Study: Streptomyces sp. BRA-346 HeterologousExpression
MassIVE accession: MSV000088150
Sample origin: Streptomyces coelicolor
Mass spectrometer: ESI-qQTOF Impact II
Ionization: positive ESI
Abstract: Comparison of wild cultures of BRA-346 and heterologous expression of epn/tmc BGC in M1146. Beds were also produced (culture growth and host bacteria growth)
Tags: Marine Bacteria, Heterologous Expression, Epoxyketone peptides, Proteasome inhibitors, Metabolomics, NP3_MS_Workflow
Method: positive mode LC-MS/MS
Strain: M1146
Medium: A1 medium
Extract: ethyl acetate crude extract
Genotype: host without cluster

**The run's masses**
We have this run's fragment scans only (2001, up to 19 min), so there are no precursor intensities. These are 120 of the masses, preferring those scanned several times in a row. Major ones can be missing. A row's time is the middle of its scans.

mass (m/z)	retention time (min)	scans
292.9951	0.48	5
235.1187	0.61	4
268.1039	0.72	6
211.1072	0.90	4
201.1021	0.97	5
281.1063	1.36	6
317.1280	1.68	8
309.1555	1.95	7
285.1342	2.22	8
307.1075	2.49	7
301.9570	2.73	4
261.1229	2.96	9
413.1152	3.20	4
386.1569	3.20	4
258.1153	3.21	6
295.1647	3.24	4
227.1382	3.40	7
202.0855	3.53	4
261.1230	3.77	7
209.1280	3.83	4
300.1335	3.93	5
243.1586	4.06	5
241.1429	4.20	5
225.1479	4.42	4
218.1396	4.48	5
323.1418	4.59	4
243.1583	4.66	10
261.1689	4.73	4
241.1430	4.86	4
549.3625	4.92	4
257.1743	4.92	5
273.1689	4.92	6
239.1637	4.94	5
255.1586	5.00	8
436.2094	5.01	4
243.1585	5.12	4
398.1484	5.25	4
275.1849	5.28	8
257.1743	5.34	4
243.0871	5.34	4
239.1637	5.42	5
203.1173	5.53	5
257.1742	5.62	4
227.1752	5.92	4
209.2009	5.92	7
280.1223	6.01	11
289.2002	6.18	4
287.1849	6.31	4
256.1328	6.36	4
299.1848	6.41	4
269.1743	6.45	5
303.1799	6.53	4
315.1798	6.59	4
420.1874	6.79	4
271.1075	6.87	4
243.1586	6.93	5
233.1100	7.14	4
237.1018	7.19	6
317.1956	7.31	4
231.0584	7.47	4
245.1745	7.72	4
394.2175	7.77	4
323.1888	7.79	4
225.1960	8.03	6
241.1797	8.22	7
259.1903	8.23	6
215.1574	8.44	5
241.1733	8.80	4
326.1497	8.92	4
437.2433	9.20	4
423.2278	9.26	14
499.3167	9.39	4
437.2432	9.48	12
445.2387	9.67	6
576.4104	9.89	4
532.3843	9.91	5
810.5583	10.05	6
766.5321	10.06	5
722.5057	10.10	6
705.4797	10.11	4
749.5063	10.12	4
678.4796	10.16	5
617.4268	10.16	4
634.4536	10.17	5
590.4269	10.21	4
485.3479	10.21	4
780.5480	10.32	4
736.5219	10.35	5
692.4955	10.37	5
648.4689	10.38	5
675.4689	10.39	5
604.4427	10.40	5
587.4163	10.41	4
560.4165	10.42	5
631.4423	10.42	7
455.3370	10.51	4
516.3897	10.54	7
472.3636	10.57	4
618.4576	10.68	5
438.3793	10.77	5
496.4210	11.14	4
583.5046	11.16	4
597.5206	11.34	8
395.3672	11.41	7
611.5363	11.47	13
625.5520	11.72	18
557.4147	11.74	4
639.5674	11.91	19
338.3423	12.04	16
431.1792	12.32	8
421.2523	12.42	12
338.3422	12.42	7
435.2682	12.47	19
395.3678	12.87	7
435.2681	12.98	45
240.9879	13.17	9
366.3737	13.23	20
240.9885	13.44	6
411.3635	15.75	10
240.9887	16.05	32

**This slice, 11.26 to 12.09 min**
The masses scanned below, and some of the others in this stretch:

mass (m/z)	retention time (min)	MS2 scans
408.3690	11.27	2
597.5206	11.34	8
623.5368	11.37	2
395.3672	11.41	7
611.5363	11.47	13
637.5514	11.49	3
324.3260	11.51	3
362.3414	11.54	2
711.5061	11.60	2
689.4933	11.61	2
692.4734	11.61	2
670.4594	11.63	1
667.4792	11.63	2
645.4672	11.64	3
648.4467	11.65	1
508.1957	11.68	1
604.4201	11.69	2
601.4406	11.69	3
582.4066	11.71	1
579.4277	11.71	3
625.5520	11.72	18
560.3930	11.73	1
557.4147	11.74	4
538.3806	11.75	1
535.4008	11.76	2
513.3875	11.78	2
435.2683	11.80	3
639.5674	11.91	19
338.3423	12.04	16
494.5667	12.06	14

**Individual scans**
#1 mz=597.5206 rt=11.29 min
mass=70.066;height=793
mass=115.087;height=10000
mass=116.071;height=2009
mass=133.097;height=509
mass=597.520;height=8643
Ion C35H69N2O5+, likely [M+H]+ of C35H68N2O5; structure open. Class: Carboxylic acids and derivatives.
Peaks:
  70.066 C4H8N+
  115.087 C5H11N2O+
  116.071 C5H10NO2+
  133.097 C5H13N2O2+
  597.520 C35H69N2O5+ precursor
Chance of each structure for C35H68N2O5 [M+H]+:
  CCCCCCCCCCCCC(CC(=O)NC(CCCN)C(=O)O)OC(=O)CCCCCCCCCCCC(C)C (in silico): 10%
  CC(C)CCCCCCCCCCCC(=O)OC(CCCCCCCCCC(C)C)CC(=O)NC(CCCN)C(=O)O (in silico): 5%
  CCCCCCCCCCCCCCC(=O)OC(CCCCCCC)CCCCCCC(=O)NC(CCCN)C(=O)O: 3%
  5-amino-2-(9-undecanoyloxynonadecanoylamino)pentanoic acid, CCCCCCCCCCC(=O)OC(CCCCCCCCCC)CCCCCCCC(=O)NC(CCCN)C(=O)O: 3%
  something else: 79%

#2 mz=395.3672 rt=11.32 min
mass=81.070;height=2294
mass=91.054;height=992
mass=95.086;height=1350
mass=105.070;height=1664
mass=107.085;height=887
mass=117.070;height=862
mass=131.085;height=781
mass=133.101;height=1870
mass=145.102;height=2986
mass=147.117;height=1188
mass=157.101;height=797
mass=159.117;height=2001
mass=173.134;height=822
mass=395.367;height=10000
Tentative composition C29H47+. Class: Steroids and steroid derivatives.
Peaks:
  81.070 C6H9+
  91.054 C7H7+
  95.086 C7H11+
  105.070 C8H9+
  107.085 C8H11+
  117.070 C9H9+
  131.085 C10H11+
  133.101 C10H13+
  145.102 C11H13+
  147.117 C11H15+
  157.101 C12H13+
  159.117 C12H15+
  395.367 C29H47+ precursor
Chance of each structure:
  Ikshusterol, CCC(CCC(C)C1CCC2C3C(O)C=C4CC(O)CCC4(C)C3CCC12C)C(C)C as [M+H-2H2O]+: 19%
  Stigmast-4-ene-3,6-diol, CCC(CCC(C)C1CCC2C3CC(O)C4=CC(O)CCC4(C)C3CCC12C)C(C)C as [M+H-2H2O]+: 4%
  CCC(CCC(C)C1CCC2C3C=CC4=CC=CCC4(C)C3CCC12C)C(C)C as [M+H]+: 4%
  something else: 73%

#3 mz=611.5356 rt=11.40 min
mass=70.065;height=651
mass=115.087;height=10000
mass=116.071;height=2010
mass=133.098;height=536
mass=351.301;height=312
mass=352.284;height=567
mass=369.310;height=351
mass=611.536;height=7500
Ion C36H71N2O5+, likely [M+H]+ of C36H70N2O5; structure open.
Peaks:
  70.065 C4H8N+
  115.087 C5H11N2O+
  116.071 C5H10NO2+
  133.098 C5H13N2O2+
  352.284 C21H38NO3+
  611.536 C36H71N2O5+ precursor
Chance of each structure for C36H70N2O5 [M+H]+:
  CCCCCCCCCCCCCCCC(=O)OC(CCCCCCC)CCCCCCC(=O)NC(CCCN)C(=O)O: 9%
  CCCCCCCCCCCCCCCC(=O)OC(CCCCCCCCCCCC)CC(=O)NC(CCCN)C(=O)O (in silico): 6%
  something else: 85%

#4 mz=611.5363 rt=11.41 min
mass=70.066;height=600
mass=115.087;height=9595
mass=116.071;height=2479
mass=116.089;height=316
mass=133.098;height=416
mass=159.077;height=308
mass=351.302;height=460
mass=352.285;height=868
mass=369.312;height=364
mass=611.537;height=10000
Ion C36H71N2O5+, likely [M+H]+ of C36H70N2O5; structure open. Class: Carboxylic acids and derivatives.
Peaks:
  70.066 C4H8N+
  115.087 C5H11N2O+
  116.071 C5H10NO2+
  133.098 C5H13N2O2+
  351.302 C21H39N2O2+
  352.285 C21H38NO3+
  611.537 C36H71N2O5+ precursor
Chance of each structure for C36H70N2O5 [M+H]+:
  CCCCCCCCCCCCCCCC(=O)OC(CCCCCCC)CCCCCCC(=O)NC(CCCN)C(=O)O: 9%
  CCCCCCCCCCCCCCCC(=O)OC(CCCCCCCCCCCC)CC(=O)NC(CCCN)C(=O)O (in silico): 6%
  something else: 85%

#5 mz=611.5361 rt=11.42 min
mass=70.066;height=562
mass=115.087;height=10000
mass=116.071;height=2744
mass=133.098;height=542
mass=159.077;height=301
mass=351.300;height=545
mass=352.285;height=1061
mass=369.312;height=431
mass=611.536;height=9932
Ion C36H71N2O5+, likely [M+H]+ of C36H70N2O5; structure open. Class: Carboxylic acids and derivatives.
Peaks:
  70.066 C4H8N+
  115.087 C5H11N2O+
  116.071 C5H10NO2+
  133.098 C5H13N2O2+
  351.300 C21H39N2O2+
  352.285 C21H38NO3+
  369.312 C21H41N2O3+
  611.536 C36H71N2O5+ precursor
Chance of each structure for C36H70N2O5 [M+H]+:
  CCCCCCCCCCCCCCCC(=O)OC(CCCCCCC)CCCCCCC(=O)NC(CCCN)C(=O)O: 9%
  CCCCCCCCCCCCCCCC(=O)OC(CCCCCCCCCCCC)CC(=O)NC(CCCN)C(=O)O (in silico): 6%
  something else: 85%

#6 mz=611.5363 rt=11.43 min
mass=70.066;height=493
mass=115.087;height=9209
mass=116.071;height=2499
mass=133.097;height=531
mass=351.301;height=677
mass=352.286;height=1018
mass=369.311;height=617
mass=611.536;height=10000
Ion C36H71N2O5+, likely [M+H]+ of C36H70N2O5; structure open. Class: Carboxylic acids and derivatives.
Peaks:
  70.066 C4H8N+
  115.087 C5H11N2O+
  116.071 C5H10NO2+
  133.097 C5H13N2O2+
  351.301 C21H39N2O2+
  352.286 C21H38NO3+
  369.311 C21H41N2O3+
  611.536 C36H71N2O5+ precursor
Chance of each structure for C36H70N2O5 [M+H]+:
  CCCCCCCCCCCCCCCC(=O)OC(CCCCCCC)CCCCCCC(=O)NC(CCCN)C(=O)O: 9%
  CCCCCCCCCCCCCCCC(=O)OC(CCCCCCCCCCCC)CC(=O)NC(CCCN)C(=O)O (in silico): 6%
  something else: 85%

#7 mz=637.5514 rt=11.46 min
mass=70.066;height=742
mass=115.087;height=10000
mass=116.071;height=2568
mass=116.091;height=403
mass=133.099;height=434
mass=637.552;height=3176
Ion C38H73N2O5+, likely [M+H]+ of C38H72N2O5; structure open. Class: Carboxylic acids and derivatives.
Peaks:
  70.066 C4H8N+
  115.087 C5H11N2O+
  116.071 C5H10NO2+
  637.552 C38H73N2O5+ precursor
Chance of each structure for C38H72N2O5 [M+H]+:
  CCCCCCCCC=CCCCCCCCC(=O)OC(CCCCCCC)CCCCCCC(=O)NC(CCCN)C(=O)O: 12%
  CCCCCCC=CCCCCCCCC(=O)OC(CCCCCCCC)CCCCCCCC(=O)NC(CCCN)C(=O)O: 4%
  CCCCCCCCC=CCCCCCCCC(=O)OC(CCCCCCCCCCCC)CC(=O)NC(CCCN)C(=O)O (in silico): 4%
  CCCCCCCCC=CCCCCCCCCCC(=O)OC(CCCCCC)CCCCCC(=O)NC(CCCN)C(=O)O: 3%
  something else: 77%

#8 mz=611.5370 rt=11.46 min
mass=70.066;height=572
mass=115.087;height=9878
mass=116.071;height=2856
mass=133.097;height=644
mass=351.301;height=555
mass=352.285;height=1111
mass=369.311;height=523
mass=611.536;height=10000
Ion C36H71N2O5+, likely [M+H]+ of C36H70N2O5; structure open.
Peaks:
  70.066 C4H8N+
  115.087 C5H11N2O+
  116.071 C5H10NO2+
  133.097 C5H13N2O2+
  351.301 C21H39N2O2+
  352.285 C21H38NO3+
  369.311 C21H41N2O3+
  611.536 C36H71N2O5+ precursor
Chance of each structure for C36H70N2O5 [M+H]+:
  CCCCCCCCCCCCCCCC(=O)OC(CCCCCCC)CCCCCCC(=O)NC(CCCN)C(=O)O: 9%
  CCCCCCCCCCCCCCCC(=O)OC(CCCCCCCCCCCC)CC(=O)NC(CCCN)C(=O)O (in silico): 6%
  something else: 85%

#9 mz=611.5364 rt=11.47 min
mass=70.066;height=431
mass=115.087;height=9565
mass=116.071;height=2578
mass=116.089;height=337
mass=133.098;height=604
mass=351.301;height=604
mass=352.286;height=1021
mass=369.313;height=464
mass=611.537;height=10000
Ion C36H71N2O5+, likely [M+H]+ of C36H70N2O5; structure open.
Peaks:
  70.066 C4H8N+
  115.087 C5H11N2O+
  116.071 C5H10NO2+
  133.098 C5H13N2O2+
  351.301 C21H39N2O2+
  352.286 C21H38NO3+
  369.313 C21H41N2O3+
  611.537 C36H71N2O5+ precursor
Chance of each structure for C36H70N2O5 [M+H]+:
  CCCCCCCCCCCCCCCC(=O)OC(CCCCCCC)CCCCCCC(=O)NC(CCCN)C(=O)O: 9%
  CCCCCCCCCCCCCCCC(=O)OC(CCCCCCCCCCCC)CC(=O)NC(CCCN)C(=O)O (in silico): 6%
  something else: 85%

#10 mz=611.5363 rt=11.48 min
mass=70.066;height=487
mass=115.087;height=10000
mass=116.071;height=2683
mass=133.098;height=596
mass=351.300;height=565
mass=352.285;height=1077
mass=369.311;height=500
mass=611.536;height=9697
Ion C36H71N2O5+, likely [M+H]+ of C36H70N2O5; structure open.
Peaks:
  70.066 C4H8N+
  115.087 C5H11N2O+
  116.071 C5H10NO2+
  133.098 C5H13N2O2+
  351.300 C21H39N2O2+
  352.285 C21H38NO3+
  369.311 C21H41N2O3+
  611.536 C36H71N2O5+ precursor
Chance of each structure for C36H70N2O5 [M+H]+:
  CCCCCCCCCCCCCCCC(=O)OC(CCCCCCC)CCCCCCC(=O)NC(CCCN)C(=O)O: 9%
  CCCCCCCCCCCCCCCC(=O)OC(CCCCCCCCCCCC)CC(=O)NC(CCCN)C(=O)O (in silico): 6%
  something else: 85%

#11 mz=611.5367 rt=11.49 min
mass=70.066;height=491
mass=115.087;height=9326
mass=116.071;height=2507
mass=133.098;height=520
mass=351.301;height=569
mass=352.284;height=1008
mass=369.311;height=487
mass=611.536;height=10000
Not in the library, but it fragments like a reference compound (CCCCCCCCCCCCCCC(=O)OC(CCCCCCC)CCCCCCC(=O)NC(CCCN)C(=O)O) offset by +14.0157 = +CH2. Likely C36H70N2O5, observed as [M+H]+. The link is tentative.
Peaks:
  70.066 C4H8N+
  115.087 C5H11N2O+
  116.071 C5H10NO2+
  133.098 C5H13N2O2+
  351.301 C21H39N2O2+
  352.284 C21H38NO3+
  369.311 C21H41N2O3+
  611.536 C36H71N2O5+ precursor

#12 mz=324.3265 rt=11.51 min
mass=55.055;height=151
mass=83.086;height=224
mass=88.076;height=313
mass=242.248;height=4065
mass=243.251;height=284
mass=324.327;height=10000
Ion C21H42NO+, likely [M+H]+ of C21H41NO; structure open.
Peaks:
  83.086 C6H11+
  88.076 C4H10NO+
  242.248 C15H32NO+
  324.327 C21H42NO+ precursor
Chance of each structure for C21H41NO [M+H]+:
  CCCCCCCCCCCCCCC(=O)NC1CCCCC1 (in silico): 23%
  something else: 77%

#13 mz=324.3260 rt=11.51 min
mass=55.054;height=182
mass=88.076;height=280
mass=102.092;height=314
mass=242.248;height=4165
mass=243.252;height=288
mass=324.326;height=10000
Ion C21H42NO+, likely [M+H]+ of C21H41NO; structure open.
Peaks:
  55.054 C4H7+
  88.076 C4H10NO+
  102.092 C5H12NO+
  242.248 C15H32NO+
  324.326 C21H42NO+ precursor
Chance of each structure for C21H41NO [M+H]+:
  CCCCCCCCCCCCCCC(=O)NC1CCCCC1 (in silico): 23%
  something else: 77%

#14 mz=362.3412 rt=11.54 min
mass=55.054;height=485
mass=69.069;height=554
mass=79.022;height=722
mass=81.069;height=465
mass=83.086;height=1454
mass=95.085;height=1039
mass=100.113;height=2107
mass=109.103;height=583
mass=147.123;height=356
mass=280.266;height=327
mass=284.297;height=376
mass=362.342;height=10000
Ion C24H44NO+, likely [M+H]+ of C24H43NO; structure open. This scan alone may not settle the call.
Peaks:
  55.054 C4H7+
  69.069 C5H9+
  81.069 C6H9+
  83.086 C6H11+
  95.085 C7H11+
  100.113 C6H14N+
  362.342 C24H44NO+ precursor

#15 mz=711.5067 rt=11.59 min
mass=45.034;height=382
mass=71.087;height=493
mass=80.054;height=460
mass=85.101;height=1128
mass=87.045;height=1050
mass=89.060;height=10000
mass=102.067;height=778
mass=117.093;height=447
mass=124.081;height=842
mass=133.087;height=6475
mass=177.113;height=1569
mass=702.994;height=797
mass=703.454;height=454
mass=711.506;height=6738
Low-mass fragments fit 133.087 C6H13O3+, 89.060 C4H9O2+, 85.101 C6H13+. Often a marker: 133.087 (polyethylene glycol unit), 89.060 (polyethylene glycol unit); isomers are possible.

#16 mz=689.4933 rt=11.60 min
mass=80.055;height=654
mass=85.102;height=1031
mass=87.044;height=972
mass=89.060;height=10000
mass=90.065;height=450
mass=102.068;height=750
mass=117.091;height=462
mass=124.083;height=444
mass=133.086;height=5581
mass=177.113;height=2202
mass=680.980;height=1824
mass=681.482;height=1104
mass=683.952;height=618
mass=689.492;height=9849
Low-mass fragments fit 133.086 C6H13O3+, 89.060 C4H9O2+, 87.044 C4H7O2+, 85.102 C6H13+. Often a marker: 133.086 (polyethylene glycol unit), 89.060 (polyethylene glycol unit); isomers are possible.

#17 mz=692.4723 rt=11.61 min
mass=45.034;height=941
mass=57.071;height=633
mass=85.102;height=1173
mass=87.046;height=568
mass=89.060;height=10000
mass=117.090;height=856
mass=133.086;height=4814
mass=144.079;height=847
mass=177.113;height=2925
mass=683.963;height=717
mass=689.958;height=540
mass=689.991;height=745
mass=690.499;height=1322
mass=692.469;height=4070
Low-mass fragments fit 133.086 C6H13O3+, 89.060 C4H9O2+, 85.102 C6H13+, 45.034 C2H5O+. Often a marker: 133.086 (polyethylene glycol unit), 89.060 (polyethylene glycol unit); isomers are possible.

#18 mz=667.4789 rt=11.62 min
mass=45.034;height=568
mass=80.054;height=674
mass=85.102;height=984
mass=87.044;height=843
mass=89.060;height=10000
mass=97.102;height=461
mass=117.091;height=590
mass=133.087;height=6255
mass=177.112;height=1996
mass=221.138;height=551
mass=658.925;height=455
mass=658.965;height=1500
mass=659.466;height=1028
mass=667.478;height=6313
Low-mass fragments fit 133.087 C6H13O3+, 117.091 C6H13O2+, 89.060 C4H9O2+, 87.044 C4H7O2+, 45.034 C2H5O+. Often a marker: 133.087 (polyethylene glycol unit), 89.060 (polyethylene glycol unit); isomers are possible. Ranked ion formulas (unconfirmed): C38H67O9+, score 0.25.

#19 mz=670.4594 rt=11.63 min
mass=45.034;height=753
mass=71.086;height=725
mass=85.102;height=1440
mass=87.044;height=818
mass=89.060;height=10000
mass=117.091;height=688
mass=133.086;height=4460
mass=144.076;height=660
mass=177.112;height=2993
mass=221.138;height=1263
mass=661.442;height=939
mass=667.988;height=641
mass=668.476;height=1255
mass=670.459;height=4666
Low-mass fragments fit 133.086 C6H13O3+, 117.091 C6H13O2+, 89.060 C4H9O2+, 87.044 C4H7O2+, 71.086 C5H11+, 45.034 C2H5O+. Often a marker: 133.086 (polyethylene glycol unit), 89.060 (polyethylene glycol unit); isomers are possible.

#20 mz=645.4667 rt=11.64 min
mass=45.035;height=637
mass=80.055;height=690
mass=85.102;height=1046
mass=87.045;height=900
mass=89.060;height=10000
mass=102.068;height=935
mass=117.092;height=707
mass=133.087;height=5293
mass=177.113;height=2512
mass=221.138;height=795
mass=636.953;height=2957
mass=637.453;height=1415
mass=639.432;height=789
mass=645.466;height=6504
Low-mass fragments fit 89.060 C4H9O2+, 85.102 C6H13+. Often a marker: 89.060 (polyethylene glycol unit); isomers are possible.

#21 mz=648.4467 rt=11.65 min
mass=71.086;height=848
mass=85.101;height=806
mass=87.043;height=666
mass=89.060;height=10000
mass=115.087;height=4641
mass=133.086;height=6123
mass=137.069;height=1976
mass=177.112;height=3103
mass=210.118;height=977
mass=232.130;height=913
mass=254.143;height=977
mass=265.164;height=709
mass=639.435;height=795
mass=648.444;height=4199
Low-mass fragments fit 133.086 C6H13O3+, 115.087 C5H11N2O+, 89.060 C4H9O2+, 85.101 C6H13+, 71.086 C5H11+. Often a marker: 133.086 (polyethylene glycol unit), 89.060 (polyethylene glycol unit); isomers are possible.

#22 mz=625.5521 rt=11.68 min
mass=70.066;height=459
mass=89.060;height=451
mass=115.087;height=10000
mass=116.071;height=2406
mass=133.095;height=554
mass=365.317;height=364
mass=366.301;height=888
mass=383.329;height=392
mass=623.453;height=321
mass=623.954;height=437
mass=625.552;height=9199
Ion C37H73N2O5+, likely [M+H]+ of C37H72N2O5; structure open. Class: Carboxylic acids and derivatives.
Peaks:
  115.087 C5H11N2O+
  116.071 C5H10NO2+
  366.301 C22H40NO3+
  625.552 C37H73N2O5+ precursor
Chance of each structure for C37H72N2O5 [M+H]+:
  Ornithine-containing lipid, CC(C)CCCCCCCCCCCC(=O)OC(CCCCCCCCCCCC(C)C)CC(=O)NC(CCCN)C(=O)O: 13%
  something else: 87%

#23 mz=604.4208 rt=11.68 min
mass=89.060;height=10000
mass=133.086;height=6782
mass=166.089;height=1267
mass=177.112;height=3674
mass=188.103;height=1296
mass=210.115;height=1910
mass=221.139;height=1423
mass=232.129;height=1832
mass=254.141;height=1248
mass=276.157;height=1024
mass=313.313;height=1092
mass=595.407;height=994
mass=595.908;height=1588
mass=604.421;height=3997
Low-mass fragments fit 133.086 C6H13O3+, 89.060 C4H9O2+. Often a marker: 133.086 (polyethylene glycol unit), 89.060 (polyethylene glycol unit); isomers are possible.

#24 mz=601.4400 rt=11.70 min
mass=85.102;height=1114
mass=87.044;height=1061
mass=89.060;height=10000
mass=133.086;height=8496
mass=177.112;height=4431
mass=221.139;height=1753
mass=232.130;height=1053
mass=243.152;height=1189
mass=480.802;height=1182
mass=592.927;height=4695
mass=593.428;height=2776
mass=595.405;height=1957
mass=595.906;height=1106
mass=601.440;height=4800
Low-mass fragments fit 133.086 C6H13O3+, 89.060 C4H9O2+, 87.044 C4H7O2+, 85.102 C6H13+. Often a marker: 133.086 (polyethylene glycol unit), 89.060 (polyethylene glycol unit); isomers are possible.

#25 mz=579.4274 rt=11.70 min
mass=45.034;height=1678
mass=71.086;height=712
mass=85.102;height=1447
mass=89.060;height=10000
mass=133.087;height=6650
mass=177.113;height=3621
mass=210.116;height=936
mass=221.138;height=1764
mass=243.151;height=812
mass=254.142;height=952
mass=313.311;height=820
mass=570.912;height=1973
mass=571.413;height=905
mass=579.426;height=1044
Low-mass fragments fit 85.102 C6H13+, 71.086 C5H11+, 45.034 C2H5O+.

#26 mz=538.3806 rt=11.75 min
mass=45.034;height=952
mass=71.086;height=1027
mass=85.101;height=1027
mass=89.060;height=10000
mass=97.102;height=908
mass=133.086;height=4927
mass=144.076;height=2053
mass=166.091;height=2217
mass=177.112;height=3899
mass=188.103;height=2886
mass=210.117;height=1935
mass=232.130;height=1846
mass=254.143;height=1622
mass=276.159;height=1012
Low-mass fragments fit 144.076 C5H10N3O2+, 133.086 C6H13O3+, 97.102 C7H13+, 89.060 C4H9O2+, 85.101 C6H13+, 45.034 C2H5O+. Often a marker: 133.086 (polyethylene glycol unit), 89.060 (polyethylene glycol unit); isomers are possible.

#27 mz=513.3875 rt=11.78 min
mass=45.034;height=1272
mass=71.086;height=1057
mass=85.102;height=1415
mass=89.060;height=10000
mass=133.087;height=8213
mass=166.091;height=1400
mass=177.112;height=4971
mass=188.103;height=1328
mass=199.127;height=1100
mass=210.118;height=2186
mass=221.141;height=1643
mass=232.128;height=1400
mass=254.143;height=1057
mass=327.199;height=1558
Low-mass fragments fit 133.087 C6H13O3+, 89.060 C4H9O2+, 71.086 C5H11+, 45.034 C2H5O+. Often a marker: 133.087 (polyethylene glycol unit), 89.060 (polyethylene glycol unit); isomers are possible.

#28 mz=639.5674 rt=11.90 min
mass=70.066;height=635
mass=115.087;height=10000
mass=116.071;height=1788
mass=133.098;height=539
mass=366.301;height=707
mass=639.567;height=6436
Ion C38H75N2O5+, likely [M+H]+ of C38H74N2O5; structure open. Class: Carboxylic acids and derivatives.
Peaks:
  70.066 C4H8N+
  115.087 C5H11N2O+
  116.071 C5H10NO2+
  133.098 C5H13N2O2+
  366.301 C22H40NO3+
  639.567 C38H75N2O5+ precursor
Chance of each structure for C38H74N2O5 [M+H]+:
  CCCCCCCCCCCCCCCCC(=O)OC(CCCCCCCCCCCCC)CC(=O)NC(CCCN)C(=O)O (in silico): 8%
  CCCCCCCCCCCCCCCCC(=O)OC(CCCCCCCC)CCCCCCC(=O)NC(CCCN)C(=O)O: 3%
  CC(C)CCCCCCCCCCCCCC(=O)OC(CCCCCCCCCCC(C)C)CC(=O)NC(CCCN)C(=O)O (in silico): 3%
  something else: 86%

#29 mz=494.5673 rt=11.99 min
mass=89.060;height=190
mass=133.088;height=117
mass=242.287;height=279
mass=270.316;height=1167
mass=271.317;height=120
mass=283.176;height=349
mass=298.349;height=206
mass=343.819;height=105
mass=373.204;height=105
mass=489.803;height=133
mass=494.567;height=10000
Composition C34H72N+; not identified further. This scan alone may not settle the call.

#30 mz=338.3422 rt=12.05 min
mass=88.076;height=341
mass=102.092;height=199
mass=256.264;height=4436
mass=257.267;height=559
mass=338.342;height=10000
[M+H]+ of C22H43NO; probably N-cyclohexylhexadecanamide, CCCCCCCCCCCCCCCC(=O)NC1CCCCC1 or a near isomer. Class: Fatty Acyls.
Peaks:
  88.076 C4H10NO+
  102.092 C5H12NO+
  256.264 C16H34NO+
  338.342 C22H44NO+ precursor

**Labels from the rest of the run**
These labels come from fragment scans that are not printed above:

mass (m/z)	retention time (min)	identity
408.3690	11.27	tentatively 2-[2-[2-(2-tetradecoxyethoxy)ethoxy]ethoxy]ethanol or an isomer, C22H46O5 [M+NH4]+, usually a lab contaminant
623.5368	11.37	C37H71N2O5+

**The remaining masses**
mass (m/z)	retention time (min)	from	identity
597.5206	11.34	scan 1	probably C35H68N2O5 [M+H]+
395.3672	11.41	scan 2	tentatively C29H47+
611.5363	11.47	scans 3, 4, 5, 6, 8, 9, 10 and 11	probably C36H70N2O5 [M+H]+
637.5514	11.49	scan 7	probably C38H72N2O5 [M+H]+
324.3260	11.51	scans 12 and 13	probably C21H41NO [M+H]+
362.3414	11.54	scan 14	probably C24H43NO [M+H]+
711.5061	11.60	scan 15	unlabelled
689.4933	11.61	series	likely an ethoxylated polymer, in a series with steps of C2H4O
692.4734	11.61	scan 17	unlabelled
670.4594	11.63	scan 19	unlabelled
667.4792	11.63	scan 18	unlabelled
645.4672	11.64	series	likely an ethoxylated polymer, in a series with steps of C2H4O
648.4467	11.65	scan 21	unlabelled
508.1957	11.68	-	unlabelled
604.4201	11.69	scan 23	unlabelled
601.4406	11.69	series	likely an ethoxylated polymer, in a series with steps of C2H4O
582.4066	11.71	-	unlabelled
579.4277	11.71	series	likely an ethoxylated polymer, in a series with steps of C2H4O
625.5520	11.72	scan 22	probably C37H72N2O5 [M+H]+
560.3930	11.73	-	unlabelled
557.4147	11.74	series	likely an ethoxylated polymer, in a series with steps of C2H4O
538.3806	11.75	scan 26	unlabelled
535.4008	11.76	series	likely an ethoxylated polymer, in a series with steps of C2H4O
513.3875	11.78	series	likely an ethoxylated polymer, in a series with steps of C2H4O
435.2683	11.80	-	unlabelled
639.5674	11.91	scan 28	probably C38H74N2O5 [M+H]+
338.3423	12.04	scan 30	likely N-cyclohexylhexadecanamide or an isomer, C22H43NO [M+H]+, usually a lab contaminant
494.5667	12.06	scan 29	probably C34H72N+